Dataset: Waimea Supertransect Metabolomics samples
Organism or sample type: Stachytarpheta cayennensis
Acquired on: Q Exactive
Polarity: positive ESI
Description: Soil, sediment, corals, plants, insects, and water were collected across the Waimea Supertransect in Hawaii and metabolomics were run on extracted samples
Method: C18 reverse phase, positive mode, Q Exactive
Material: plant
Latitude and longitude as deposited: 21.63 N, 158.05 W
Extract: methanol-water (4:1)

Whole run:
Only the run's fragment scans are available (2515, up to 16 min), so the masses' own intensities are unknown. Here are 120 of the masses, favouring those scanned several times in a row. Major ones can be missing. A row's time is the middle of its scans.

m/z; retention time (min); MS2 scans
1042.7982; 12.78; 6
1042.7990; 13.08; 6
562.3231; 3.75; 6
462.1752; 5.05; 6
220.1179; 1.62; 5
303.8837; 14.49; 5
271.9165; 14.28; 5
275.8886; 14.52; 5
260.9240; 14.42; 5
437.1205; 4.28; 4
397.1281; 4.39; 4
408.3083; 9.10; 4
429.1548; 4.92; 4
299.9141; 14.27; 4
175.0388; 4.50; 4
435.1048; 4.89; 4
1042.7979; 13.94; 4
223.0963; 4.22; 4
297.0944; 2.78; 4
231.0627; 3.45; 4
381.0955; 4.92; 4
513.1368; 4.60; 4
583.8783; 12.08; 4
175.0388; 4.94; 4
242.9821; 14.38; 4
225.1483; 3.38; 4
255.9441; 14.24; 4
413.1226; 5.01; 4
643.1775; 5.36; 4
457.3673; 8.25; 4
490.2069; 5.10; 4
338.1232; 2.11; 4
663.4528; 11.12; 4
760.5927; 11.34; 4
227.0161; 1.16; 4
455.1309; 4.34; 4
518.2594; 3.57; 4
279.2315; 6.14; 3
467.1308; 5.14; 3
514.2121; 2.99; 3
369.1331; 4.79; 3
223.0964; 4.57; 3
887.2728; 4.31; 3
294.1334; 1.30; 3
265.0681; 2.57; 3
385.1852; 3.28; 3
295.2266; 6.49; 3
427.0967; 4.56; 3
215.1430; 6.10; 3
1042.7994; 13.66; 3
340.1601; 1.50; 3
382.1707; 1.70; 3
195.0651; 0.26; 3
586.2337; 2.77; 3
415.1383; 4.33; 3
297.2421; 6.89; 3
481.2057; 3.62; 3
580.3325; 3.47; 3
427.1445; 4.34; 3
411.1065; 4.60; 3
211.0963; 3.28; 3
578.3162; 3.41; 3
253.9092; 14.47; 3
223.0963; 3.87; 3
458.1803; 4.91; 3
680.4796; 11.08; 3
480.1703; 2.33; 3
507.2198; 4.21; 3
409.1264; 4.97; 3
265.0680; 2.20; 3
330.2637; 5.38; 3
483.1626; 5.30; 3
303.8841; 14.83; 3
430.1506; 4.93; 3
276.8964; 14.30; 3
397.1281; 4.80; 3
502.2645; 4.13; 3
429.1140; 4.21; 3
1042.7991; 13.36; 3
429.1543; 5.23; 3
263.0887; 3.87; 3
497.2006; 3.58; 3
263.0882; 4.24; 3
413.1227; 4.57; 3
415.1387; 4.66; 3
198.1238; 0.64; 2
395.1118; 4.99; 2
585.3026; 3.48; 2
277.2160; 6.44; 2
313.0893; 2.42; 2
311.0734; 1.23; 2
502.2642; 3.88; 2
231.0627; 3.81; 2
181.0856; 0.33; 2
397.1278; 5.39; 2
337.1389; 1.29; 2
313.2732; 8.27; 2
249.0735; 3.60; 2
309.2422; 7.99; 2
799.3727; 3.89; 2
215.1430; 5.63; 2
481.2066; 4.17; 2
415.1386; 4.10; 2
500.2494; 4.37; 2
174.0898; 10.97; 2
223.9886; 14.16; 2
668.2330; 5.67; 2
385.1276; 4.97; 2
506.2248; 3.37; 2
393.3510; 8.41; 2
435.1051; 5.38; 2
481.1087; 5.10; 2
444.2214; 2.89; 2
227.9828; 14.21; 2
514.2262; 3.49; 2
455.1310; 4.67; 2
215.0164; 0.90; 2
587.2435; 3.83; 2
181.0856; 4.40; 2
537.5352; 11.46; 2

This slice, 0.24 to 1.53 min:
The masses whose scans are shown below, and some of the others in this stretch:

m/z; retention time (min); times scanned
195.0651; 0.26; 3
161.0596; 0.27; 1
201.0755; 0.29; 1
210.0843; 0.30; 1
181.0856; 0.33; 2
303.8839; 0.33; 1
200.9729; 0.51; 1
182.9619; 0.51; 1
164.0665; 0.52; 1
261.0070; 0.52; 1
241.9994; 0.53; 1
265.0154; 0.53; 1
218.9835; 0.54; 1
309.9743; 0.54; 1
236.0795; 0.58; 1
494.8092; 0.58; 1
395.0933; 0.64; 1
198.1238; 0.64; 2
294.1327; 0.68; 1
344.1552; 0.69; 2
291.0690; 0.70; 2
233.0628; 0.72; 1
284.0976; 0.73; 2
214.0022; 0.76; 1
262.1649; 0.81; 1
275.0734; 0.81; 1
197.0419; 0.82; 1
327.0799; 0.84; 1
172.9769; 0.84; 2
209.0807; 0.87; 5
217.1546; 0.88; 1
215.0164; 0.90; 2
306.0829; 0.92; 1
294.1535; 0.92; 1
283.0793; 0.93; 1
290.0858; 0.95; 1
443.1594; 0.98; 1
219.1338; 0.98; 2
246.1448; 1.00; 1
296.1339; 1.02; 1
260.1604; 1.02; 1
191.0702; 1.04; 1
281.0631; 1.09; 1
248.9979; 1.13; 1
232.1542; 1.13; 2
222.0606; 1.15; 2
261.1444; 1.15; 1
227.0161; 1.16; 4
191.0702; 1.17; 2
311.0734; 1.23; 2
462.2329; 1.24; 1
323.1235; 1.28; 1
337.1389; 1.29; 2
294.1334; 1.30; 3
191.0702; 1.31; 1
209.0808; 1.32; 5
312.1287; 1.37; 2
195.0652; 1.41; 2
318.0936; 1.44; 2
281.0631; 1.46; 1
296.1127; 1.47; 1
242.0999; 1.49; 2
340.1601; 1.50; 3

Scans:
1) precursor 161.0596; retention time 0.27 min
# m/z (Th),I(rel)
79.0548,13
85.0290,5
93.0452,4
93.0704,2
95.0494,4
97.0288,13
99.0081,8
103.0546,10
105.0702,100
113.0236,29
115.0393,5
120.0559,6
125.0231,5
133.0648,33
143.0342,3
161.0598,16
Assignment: The ion is C10H9O2+. Confidence 1.00.
Peaks:
- 161.0598 precursor
- 133.0648 C9H9O+ (loss of CO)
- 105.0702 C8H9+ (loss of C2O2)
- 103.0546 C8H7+ (loss of C2H2O2)
- 97.0288 C5H5O2+ (loss of C5H4)
- 95.0494 C6H7O+ (loss of C4H2O)
- 85.0290 C4H5O2+ (loss of C6H4)
- 79.0548 C6H7+ (loss of C4H2O2)

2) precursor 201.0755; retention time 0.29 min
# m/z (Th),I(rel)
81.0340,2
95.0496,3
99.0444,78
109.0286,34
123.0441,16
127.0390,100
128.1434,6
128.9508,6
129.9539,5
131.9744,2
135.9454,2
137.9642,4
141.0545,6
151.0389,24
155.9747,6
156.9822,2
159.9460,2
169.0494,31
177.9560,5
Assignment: Likely formula C9H12O5 ([M+H]+, ion C9H13O5+). Confidence 0.75.
Peaks:
- 169.0494 C8H9O4+ (loss of CH4O)
- 151.0389 C8H7O3+
- 141.0545 C7H9O3+ (loss of C2H4O2)
- 127.0390 C6H7O3+ (loss of C3H6O2)
- 123.0441 C7H7O2+ (loss of C2H6O3)
- 109.0286 C6H5O2+ (loss of C3H8O3)
- 99.0444 C5H7O2+

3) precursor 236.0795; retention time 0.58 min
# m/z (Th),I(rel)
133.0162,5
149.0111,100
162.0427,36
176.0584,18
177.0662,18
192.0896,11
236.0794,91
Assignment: The ion is C9H15KN3O2+. Another ion of the same compound would help confirm this. Confidence 0.95.
Peaks:
- 236.0794 precursor
- 192.0896 C8H15KN3+ (loss of CO2)
- 176.0584 C7H11KN3+ (loss of C2H4O2)
- 162.0427 C6H9KN3+ (loss of C3H6O2)
- 149.0111 C5H6KN2O+ (loss of C4H9NO)
- 133.0162 C5H6KN2+

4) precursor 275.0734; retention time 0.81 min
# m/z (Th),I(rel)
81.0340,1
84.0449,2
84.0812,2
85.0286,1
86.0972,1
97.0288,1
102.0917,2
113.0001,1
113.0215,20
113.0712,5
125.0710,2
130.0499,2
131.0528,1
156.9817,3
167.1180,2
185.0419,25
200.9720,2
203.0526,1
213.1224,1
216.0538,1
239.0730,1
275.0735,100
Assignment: Likely formula C9H16O8 ([M+Na]+, ion C9H16NaO8+). Confidence 0.96.
Peaks:
- 275.0735 precursor
- 203.0526 C6H12NaO6+ (loss of C3H4O2)
- 185.0419 C6H10NaO5+ (loss of C3H6O3)
- 113.0215 C3H6NaO3+
- 97.0288 C5H5O2+
- 85.0286 C4H5O2+
- 81.0340 C5H5O+

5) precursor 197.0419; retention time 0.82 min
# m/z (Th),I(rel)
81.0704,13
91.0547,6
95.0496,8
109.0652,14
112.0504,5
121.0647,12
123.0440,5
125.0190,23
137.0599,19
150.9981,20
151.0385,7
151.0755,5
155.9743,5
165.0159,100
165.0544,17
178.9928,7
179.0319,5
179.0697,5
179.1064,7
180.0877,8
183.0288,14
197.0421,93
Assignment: Likely formula C7H10O5 ([M+Na]+, ion C7H10NaO5+). Confidence 0.97.
Peaks:
- 197.0421 precursor
- 179.0319 C7H8NaO4+ (loss of H2O)
- 165.0159 C6H6NaO4+ (loss of CH4O)
- 123.0440 C7H7O2+
- 95.0496 C6H7O+

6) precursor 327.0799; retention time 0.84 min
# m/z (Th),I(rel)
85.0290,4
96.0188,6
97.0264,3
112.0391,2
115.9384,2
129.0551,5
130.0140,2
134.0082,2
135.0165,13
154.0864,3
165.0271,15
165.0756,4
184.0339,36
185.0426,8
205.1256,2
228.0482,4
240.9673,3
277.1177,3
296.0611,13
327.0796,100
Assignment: Losses from the precursor: C6H10O5 to 165.0271. By mass alone: 129.0551 C6H9O3+, 85.0290 C4H5O2+. Tentative formulas, best first: C11H16N2NaO8+ 0.45.

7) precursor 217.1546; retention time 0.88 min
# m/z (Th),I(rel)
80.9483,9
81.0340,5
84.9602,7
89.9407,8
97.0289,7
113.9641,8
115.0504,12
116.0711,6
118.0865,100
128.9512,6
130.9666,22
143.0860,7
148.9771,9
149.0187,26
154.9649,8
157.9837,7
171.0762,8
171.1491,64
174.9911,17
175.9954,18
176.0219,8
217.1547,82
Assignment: Likely formula C10H20N2O3 ([M+H]+, ion C10H21N2O3+). Confidence 0.95. Likely class: Carboxylic acids and derivatives.
Peaks:
- 217.1547 precursor
- 171.1491 C9H19N2O+ (loss of CH2O2)
- 118.0865 C5H12NO2+ (loss of C5H9NO)
- 116.0711 C5H10NO2+
- 115.0504 C4H7N2O2+
- 97.0289 C5H5O2+
- 81.0340 C5H5O+

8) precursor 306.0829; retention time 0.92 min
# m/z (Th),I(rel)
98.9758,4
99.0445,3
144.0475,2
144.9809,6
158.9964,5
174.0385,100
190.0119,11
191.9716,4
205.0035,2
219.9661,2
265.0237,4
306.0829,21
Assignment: Not annotated.

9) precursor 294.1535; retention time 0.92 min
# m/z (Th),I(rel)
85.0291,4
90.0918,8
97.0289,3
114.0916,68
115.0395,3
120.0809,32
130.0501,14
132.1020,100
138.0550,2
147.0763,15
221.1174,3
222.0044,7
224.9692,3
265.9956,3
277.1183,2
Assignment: Likely formula C12H23NO7 ([M+H]+, ion C12H24NO7+). Confidence 0.96.
Peaks:
- 132.1020 C6H14NO2+
- 130.0501 C5H8NO3+
- 120.0809 C8H10N+
- 114.0916 C6H12NO+
- 90.0918 C4H12NO+
- 85.0291 C4H5O2+

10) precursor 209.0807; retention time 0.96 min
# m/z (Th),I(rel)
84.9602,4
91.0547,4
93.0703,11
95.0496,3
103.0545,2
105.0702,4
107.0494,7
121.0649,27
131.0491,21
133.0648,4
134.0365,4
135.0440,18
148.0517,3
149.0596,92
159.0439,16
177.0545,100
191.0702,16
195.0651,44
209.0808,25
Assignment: The ion is C11H13O4+. Confidence 1.00.
Peaks:
- 209.0808 precursor
- 195.0651 C10H11O4+ (loss of CH2)
- 191.0702 C11H11O3+ (loss of H2O)
- 177.0545 C10H9O3+ (loss of CH4O)
- 159.0439 C10H7O2+
- 149.0596 C9H9O2+ (loss of C2H4O2)
- 135.0440 C8H7O2+ (loss of C3H6O2)
- 133.0648 C9H9O+ (loss of C2H4O3)
- 131.0491 C9H7O+ (loss of C2H6O3)
- 121.0649 C8H9O+ (loss of C3H4O3)
- 107.0494 C7H7O+
- 93.0703 C7H9+
- 91.0547 C7H7+

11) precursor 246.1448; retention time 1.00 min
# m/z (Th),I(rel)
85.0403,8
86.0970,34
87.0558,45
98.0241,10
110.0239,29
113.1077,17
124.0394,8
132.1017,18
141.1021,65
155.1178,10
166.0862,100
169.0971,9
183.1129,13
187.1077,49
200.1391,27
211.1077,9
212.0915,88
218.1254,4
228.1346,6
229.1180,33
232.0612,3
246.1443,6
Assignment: Likely formula C10H19N3O4 ([M+H]+, ion C10H20N3O4+). Confidence 0.98. Likely class: Carboxylic acids and derivatives.
Peaks:
- 246.1443 precursor
- 229.1180 C10H17N2O4+ (loss of NH3)
- 228.1346 C10H18N3O3+ (loss of H2O)
- 211.1077 C10H15N2O3+ (loss of H2O + NH3)
- 200.1391 C9H18N3O2+ (loss of CH2O2)
- 187.1077 C8H15N2O3+ (loss of C2H5NO)
- 183.1129 C9H15N2O2+ (loss of CH5NO2)
- 169.0971 C8H13N2O2+ (loss of C2H7NO2)
- 166.0862 C9H12NO2+
- 155.1178 C8H15N2O+ (loss of C2H5NO3)
- 141.1021 C7H13N2O+
- 132.1017 C6H14NO2+
- 124.0394 C6H6NO2+
- 113.1077 C6H13N2+
- 110.0239 C5H4NO2+
- 98.0241 C4H4NO2+
- 87.0558 C3H7N2O+
- 86.0970 C5H12N+
- 85.0403 C3H5N2O+
Possible structures for C10H19N3O4 [M+H]+ (probability):
- Asparaginyl-Isoleucine, CCC(C)C(NC(=O)C(N)CC(N)=O)C(=O)O: 0.18
- Asn-Leu, CC(C)CC(NC(=O)C(N)CC(N)=O)C(=O)O: 0.04
- none of these: 0.78

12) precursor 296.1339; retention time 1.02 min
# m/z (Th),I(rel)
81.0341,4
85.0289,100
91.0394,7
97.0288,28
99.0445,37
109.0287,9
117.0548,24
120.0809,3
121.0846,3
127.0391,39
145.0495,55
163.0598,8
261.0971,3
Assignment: Likely formula C11H18O8 ([M+NH4]+, ion C11H22NO8+). Confidence 0.99.
Peaks:
- 163.0598 C6H11O5+
- 145.0495 C6H9O4+
- 127.0391 C6H7O3+
- 117.0548 C5H9O3+
- 109.0287 C6H5O2+
- 99.0445 C5H7O2+
- 97.0288 C5H5O2+
- 91.0394 C3H7O3+
- 85.0289 C4H5O2+
- 81.0341 C5H5O+

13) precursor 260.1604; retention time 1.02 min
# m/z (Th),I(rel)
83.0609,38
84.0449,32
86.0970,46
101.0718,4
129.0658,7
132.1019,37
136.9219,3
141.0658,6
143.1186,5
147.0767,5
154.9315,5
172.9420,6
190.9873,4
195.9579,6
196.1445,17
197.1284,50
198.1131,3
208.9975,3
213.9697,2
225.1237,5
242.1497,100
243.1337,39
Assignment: Likely formula C11H21N3O4 ([M+H]+, ion C11H22N3O4+). Confidence 0.98. Likely class: Carboxylic acids and derivatives.
Peaks:
- 243.1337 C11H19N2O4+ (loss of NH3)
- 242.1497 C11H20N3O3+ (loss of H2O)
- 225.1237 C11H17N2O3+ (loss of H2O + NH3)
- 197.1284 C10H17N2O2+ (loss of CH5NO2)
- 196.1445 C10H18N3O+ (loss of CH2O2 + H2O)
- 147.0767 C5H11N2O3+
- 143.1186 C7H15N2O+
- 141.0658 C6H9N2O2+
- 132.1019 C6H14NO2+
- 129.0658 C5H9N2O2+
- 101.0718 C4H9N2O+
- 86.0970 C5H12N+
- 84.0449 C4H6NO+
- 83.0609 C4H7N2+
Possible structures for C11H21N3O4 [M+H]+ (probability):
- Gln-Ile, CCC(C)C(NC(=O)C(N)CCC(N)=O)C(=O)O: 0.10
- Gln-Leu, CC(C)CC(NC(=O)C(N)CCC(N)=O)C(=O)O: 0.06
- none of these: 0.84

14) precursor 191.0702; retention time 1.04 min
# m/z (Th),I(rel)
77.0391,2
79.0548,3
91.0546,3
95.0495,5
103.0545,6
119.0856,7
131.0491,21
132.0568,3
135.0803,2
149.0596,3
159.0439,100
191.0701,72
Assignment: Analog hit: Sinapyl alcohol | COc1cc(C=CCO)cc(OC)c1O | [M+H-H2O]+ | delta -2.0157 | -H2. Ion formula C11H11O3+. Treat the relationship as a lead only.
Peaks:
- 191.0701 precursor
- 159.0439 C10H7O2+ (loss of CH4O)
- 149.0596 C9H9O2+ (loss of C2H2O)
- 135.0803 C9H11O+ (loss of C2O2)
- 131.0491 C9H7O+ (loss of C2H4O2)
- 119.0856 C9H11+ (loss of C2O3)
- 103.0545 C8H7+ (loss of C3H4O3)
- 95.0495 C6H7O+ (loss of C5H4O2)
- 91.0546 C7H7+
- 79.0548 C6H7+
- 77.0391 C6H5+

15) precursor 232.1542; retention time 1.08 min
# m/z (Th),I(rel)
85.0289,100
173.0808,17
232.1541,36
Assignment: Lipid: CAR 4:0 (C11H21NO4, [M+H]+).
Peaks:
- 232.1541 precursor
- 173.0808 C8H13O4+ (loss of C3H9N)
- 85.0289 C4H5O2+

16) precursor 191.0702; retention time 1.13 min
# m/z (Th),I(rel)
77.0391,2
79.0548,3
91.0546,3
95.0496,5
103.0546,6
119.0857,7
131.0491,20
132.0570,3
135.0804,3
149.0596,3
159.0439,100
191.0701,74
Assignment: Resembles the [M+H-H2O]+ spectrum of Sinapyl alcohol (COc1cc(C=CCO)cc(OC)c1O, m/z 193.0859); the precursor differs by -H2. Ion formula C11H11O3+. The link is tentative.
Peaks:
- 191.0701 precursor
- 159.0439 C10H7O2+ (loss of CH4O)
- 149.0596 C9H9O2+ (loss of C2H2O)
- 135.0804 C9H11O+ (loss of C2O2)
- 131.0491 C9H7O+ (loss of C2H4O2)
- 119.0857 C9H11+ (loss of C2O3)
- 103.0546 C8H7+ (loss of C3H4O3)
- 95.0496 C6H7O+ (loss of C5H4O2)
- 91.0546 C7H7+
- 79.0548 C6H7+
- 77.0391 C6H5+

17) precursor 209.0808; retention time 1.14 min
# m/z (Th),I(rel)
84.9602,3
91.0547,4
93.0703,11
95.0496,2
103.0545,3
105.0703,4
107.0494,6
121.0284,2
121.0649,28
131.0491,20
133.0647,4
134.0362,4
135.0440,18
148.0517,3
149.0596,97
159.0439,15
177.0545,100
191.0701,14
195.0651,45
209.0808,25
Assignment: The ion is C11H13O4+. Confidence 1.00.
Peaks:
- 209.0808 precursor
- 195.0651 C10H11O4+ (loss of CH2)
- 191.0701 C11H11O3+ (loss of H2O)
- 177.0545 C10H9O3+ (loss of CH4O)
- 159.0439 C10H7O2+
- 149.0596 C9H9O2+ (loss of C2H4O2)
- 135.0440 C8H7O2+ (loss of C3H6O2)
- 133.0647 C9H9O+ (loss of C2H4O3)
- 131.0491 C9H7O+ (loss of C2H6O3)
- 121.0649 C8H9O+ (loss of C3H4O3)
- 107.0494 C7H7O+
- 93.0703 C7H9+
- 91.0547 C7H7+

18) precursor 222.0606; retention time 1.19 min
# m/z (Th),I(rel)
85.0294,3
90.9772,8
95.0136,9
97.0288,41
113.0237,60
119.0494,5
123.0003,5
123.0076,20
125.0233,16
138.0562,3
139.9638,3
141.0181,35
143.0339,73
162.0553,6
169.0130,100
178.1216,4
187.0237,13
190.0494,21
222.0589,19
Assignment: Likely formula C7H8O7 ([M+NH4]+, ion C7H12NO7+). Confidence 0.97.
Peaks:
- 222.0589 precursor
- 187.0237 C7H7O6+ (loss of H2O + NH3)
- 169.0130 C7H5O5+ (loss of 2 H2O + NH3)
- 143.0339 C6H7O4+ (loss of CH5NO3)
- 141.0181 C6H5O4+
- 125.0233 C6H5O3+
- 113.0237 C5H5O3+
- 97.0288 C5H5O2+
- 95.0136 C5H3O2+

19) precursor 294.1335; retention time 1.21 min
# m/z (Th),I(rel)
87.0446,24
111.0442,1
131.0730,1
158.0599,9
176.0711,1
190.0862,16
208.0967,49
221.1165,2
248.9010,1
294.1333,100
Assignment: The ion is C15H20NO5+. Confidence 0.98.
Peaks:
- 294.1333 precursor
- 208.0967 C11H14NO3+ (loss of C4H6O2)
- 190.0862 C11H12NO2+
- 158.0599 C10H8NO+
- 87.0446 C4H7O2+

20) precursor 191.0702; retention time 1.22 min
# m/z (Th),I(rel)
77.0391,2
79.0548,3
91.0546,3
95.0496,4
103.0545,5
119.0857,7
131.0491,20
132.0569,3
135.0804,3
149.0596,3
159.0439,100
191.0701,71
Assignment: Level 3: related to the [M+H-H2O]+ ion of Sinapyl alcohol, COc1cc(C=CCO)cc(OC)c1O, with -H2 (-2.0157 Da). That gives C11H11O3+. The formula is firmer than the structure.
Peaks:
- 191.0701 precursor
- 159.0439 C10H7O2+ (loss of CH4O)
- 149.0596 C9H9O2+ (loss of C2H2O)
- 135.0804 C9H11O+ (loss of C2O2)
- 131.0491 C9H7O+ (loss of C2H4O2)
- 119.0857 C9H11+ (loss of C2O3)
- 103.0545 C8H7+ (loss of C3H4O3)
- 95.0496 C6H7O+ (loss of C5H4O2)
- 91.0546 C7H7+
- 79.0548 C6H7+
- 77.0391 C6H5+

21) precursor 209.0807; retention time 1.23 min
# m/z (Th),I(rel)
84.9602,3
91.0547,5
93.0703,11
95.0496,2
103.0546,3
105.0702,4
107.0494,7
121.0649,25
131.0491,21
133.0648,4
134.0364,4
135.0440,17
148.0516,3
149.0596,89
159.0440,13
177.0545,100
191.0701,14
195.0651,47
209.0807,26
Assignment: The ion is C11H13O4+. Confidence 1.00.
Peaks:
- 209.0807 precursor
- 195.0651 C10H11O4+ (loss of CH2)
- 191.0701 C11H11O3+ (loss of H2O)
- 177.0545 C10H9O3+ (loss of CH4O)
- 159.0440 C10H7O2+
- 149.0596 C9H9O2+ (loss of C2H4O2)
- 135.0440 C8H7O2+ (loss of C3H6O2)
- 131.0491 C9H7O+ (loss of C2H6O3)
- 121.0649 C8H9O+ (loss of C3H4O3)
- 107.0494 C7H7O+
- 93.0703 C7H9+
- 91.0547 C7H7+

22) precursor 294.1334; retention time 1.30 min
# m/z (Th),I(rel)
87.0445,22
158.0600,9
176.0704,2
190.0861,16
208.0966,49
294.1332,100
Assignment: The ion is C15H20NO5+. Confidence 0.98.
Peaks:
- 294.1332 precursor
- 208.0966 C11H14NO3+ (loss of C4H6O2)
- 190.0861 C11H12NO2+
- 158.0600 C10H8NO+
- 87.0445 C4H7O2+

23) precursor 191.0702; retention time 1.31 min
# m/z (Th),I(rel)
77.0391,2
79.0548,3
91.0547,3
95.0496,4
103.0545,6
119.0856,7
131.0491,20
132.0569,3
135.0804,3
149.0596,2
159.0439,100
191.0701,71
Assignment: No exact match. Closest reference: Sinapyl alcohol, COc1cc(C=CCO)cc(OC)c1O ([M+H-H2O]+ 193.0859), shifted by -2.0157 (-H2). Ion formula C11H11O3+. Treat the relationship as a lead only.
Peaks:
- 191.0701 precursor
- 159.0439 C10H7O2+ (loss of CH4O)
- 149.0596 C9H9O2+ (loss of C2H2O)
- 135.0804 C9H11O+ (loss of C2O2)
- 131.0491 C9H7O+ (loss of C2H4O2)
- 119.0856 C9H11+ (loss of C2O3)
- 103.0545 C8H7+ (loss of C3H4O3)
- 95.0496 C6H7O+ (loss of C5H4O2)
- 91.0547 C7H7+
- 79.0548 C6H7+
- 77.0391 C6H5+

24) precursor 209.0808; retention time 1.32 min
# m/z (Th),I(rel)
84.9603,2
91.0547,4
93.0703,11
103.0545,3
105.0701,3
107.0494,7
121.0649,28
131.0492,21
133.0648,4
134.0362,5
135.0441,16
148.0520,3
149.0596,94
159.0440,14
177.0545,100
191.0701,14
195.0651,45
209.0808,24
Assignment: The ion is C11H13O4+. Confidence 1.00.
Peaks:
- 209.0808 precursor
- 195.0651 C10H11O4+ (loss of CH2)
- 191.0701 C11H11O3+ (loss of H2O)
- 177.0545 C10H9O3+ (loss of CH4O)
- 159.0440 C10H7O2+
- 149.0596 C9H9O2+ (loss of C2H4O2)
- 135.0441 C8H7O2+ (loss of C3H6O2)
- 133.0648 C9H9O+ (loss of C2H4O3)
- 131.0492 C9H7O+ (loss of C2H6O3)
- 121.0649 C8H9O+ (loss of C3H4O3)
- 107.0494 C7H7O+
- 93.0703 C7H9+
- 91.0547 C7H7+

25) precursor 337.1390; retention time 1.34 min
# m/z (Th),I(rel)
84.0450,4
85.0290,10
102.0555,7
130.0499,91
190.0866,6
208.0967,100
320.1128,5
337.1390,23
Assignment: Best ion formula, uncertain: C16H21N2O6+. Confidence 0.81. Likely class: Carboxylic acids and derivatives.
Peaks:
- 337.1390 precursor
- 320.1128 C16H18NO6+ (loss of NH3)
- 208.0967 C11H14NO3+
- 190.0866 C11H12NO2+
- 130.0499 C5H8NO3+
- 102.0555 C4H8NO2+
- 85.0290 C4H5O2+
- 84.0450 C4H6NO+

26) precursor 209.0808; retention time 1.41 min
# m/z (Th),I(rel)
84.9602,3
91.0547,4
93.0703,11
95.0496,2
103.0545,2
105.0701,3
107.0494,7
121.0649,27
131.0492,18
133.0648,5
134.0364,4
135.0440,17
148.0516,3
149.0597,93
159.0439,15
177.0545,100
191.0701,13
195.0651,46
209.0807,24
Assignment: The ion is C11H13O4+. Confidence 1.00.
Peaks:
- 209.0807 precursor
- 195.0651 C10H11O4+ (loss of CH2)
- 191.0701 C11H11O3+ (loss of H2O)
- 177.0545 C10H9O3+ (loss of CH4O)
- 159.0439 C10H7O2+
- 149.0597 C9H9O2+ (loss of C2H4O2)
- 135.0440 C8H7O2+ (loss of C3H6O2)
- 133.0648 C9H9O+ (loss of C2H4O3)
- 131.0492 C9H7O+ (loss of C2H6O3)
- 121.0649 C8H9O+ (loss of C3H4O3)
- 107.0494 C7H7O+
- 93.0703 C7H9+
- 91.0547 C7H7+

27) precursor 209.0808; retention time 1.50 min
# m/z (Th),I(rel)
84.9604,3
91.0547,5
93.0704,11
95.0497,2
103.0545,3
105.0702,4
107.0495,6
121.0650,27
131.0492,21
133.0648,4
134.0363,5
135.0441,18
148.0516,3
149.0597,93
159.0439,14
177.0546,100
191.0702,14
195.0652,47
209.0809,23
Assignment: The ion is C11H13O4+. Confidence 1.00.
Peaks:
- 209.0809 precursor
- 195.0652 C10H11O4+ (loss of CH2)
- 191.0702 C11H11O3+ (loss of H2O)
- 177.0546 C10H9O3+ (loss of CH4O)
- 159.0439 C10H7O2+
- 149.0597 C9H9O2+ (loss of C2H4O2)
- 135.0441 C8H7O2+ (loss of C3H6O2)
- 133.0648 C9H9O+ (loss of C2H4O3)
- 131.0492 C9H7O+ (loss of C2H6O3)
- 121.0650 C8H9O+ (loss of C3H4O3)
- 107.0495 C7H7O+
- 105.0702 C8H9+
- 93.0704 C7H9+
- 91.0547 C7H7+

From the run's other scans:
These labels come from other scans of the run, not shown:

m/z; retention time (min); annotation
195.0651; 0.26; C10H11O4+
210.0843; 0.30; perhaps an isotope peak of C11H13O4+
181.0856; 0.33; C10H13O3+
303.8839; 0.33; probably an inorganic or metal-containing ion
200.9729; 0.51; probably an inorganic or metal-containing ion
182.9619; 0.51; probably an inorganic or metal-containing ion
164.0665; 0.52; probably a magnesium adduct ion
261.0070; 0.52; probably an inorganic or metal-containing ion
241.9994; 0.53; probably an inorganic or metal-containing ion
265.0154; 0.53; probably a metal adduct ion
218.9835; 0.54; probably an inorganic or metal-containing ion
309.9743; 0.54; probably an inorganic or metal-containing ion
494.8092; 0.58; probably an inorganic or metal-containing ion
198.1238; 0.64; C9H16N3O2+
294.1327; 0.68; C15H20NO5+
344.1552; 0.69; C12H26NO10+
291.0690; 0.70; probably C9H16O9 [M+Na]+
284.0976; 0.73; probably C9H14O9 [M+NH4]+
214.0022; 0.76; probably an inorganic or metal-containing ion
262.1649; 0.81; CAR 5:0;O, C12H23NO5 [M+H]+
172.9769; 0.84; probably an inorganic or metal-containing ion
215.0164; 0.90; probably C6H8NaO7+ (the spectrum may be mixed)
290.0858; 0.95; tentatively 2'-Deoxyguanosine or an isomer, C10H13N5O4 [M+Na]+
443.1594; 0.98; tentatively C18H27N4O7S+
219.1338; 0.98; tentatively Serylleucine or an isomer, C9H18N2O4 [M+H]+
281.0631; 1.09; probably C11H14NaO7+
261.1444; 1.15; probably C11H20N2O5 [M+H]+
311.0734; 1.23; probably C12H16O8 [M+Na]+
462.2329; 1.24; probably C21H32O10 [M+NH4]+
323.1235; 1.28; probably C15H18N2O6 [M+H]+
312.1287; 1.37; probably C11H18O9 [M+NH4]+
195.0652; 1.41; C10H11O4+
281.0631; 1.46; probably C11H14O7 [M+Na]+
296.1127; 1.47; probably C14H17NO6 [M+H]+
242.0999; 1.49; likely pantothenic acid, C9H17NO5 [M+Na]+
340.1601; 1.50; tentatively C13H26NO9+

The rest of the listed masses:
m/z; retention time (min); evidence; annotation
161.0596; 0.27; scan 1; C10H9O2+
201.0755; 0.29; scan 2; probably C9H12O5 [M+H]+
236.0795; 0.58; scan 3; probably C9H15KN3O2+
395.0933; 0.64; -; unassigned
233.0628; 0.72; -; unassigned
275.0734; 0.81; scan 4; probably C9H16O8 [M+Na]+
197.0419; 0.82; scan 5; probably C7H10O5 [M+Na]+
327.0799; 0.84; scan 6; unassigned
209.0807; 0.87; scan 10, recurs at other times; C11H13O4+ (perhaps background, or a peak's tail)
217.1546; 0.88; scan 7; probably C10H20N2O3 [M+H]+
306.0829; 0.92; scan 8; unassigned
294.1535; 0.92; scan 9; probably C12H23NO7 [M+H]+
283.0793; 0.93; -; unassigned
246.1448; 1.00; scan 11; probably C10H19N3O4 [M+H]+
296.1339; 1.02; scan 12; probably C11H18O8 [M+NH4]+
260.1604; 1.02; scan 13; probably C11H21N3O4 [M+H]+
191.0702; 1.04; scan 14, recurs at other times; C11H11O3+ (perhaps background, or a peak's tail)
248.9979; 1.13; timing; probably [M+2Na-H]+ of the molecule that gives 222.0606 (C7H8O7)
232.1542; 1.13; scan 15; CAR 4:0, C11H21NO4 [M+H]+
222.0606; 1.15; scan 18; probably C7H8O7 [M+NH4]+
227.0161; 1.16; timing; probably [M+Na]+ of the molecule that gives 222.0606 (C7H8O7)
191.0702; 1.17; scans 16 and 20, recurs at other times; C11H11O3+ (perhaps background, or a peak's tail)
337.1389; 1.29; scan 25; tentatively C16H21N2O6+
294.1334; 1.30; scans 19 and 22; C15H20NO5+
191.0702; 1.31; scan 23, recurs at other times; C11H11O3+ (perhaps background, or a peak's tail)
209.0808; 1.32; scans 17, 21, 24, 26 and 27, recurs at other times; C11H13O4+ (perhaps background, or a peak's tail)
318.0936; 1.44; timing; probably [M+Na]+ of the molecule that gives 296.1127 (C14H17NO6)

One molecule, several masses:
- At 1.15 min, 3 masses probably come from one molecule, C7H8O7: 222.0606 [M+NH4]+, 227.0161 [M+Na]+ and 248.9979 [M+2Na-H]+.
- At 1.47 min, 2 masses probably come from one molecule, C14H17NO6: 296.1127 [M+H]+ and 318.0936 [M+Na]+.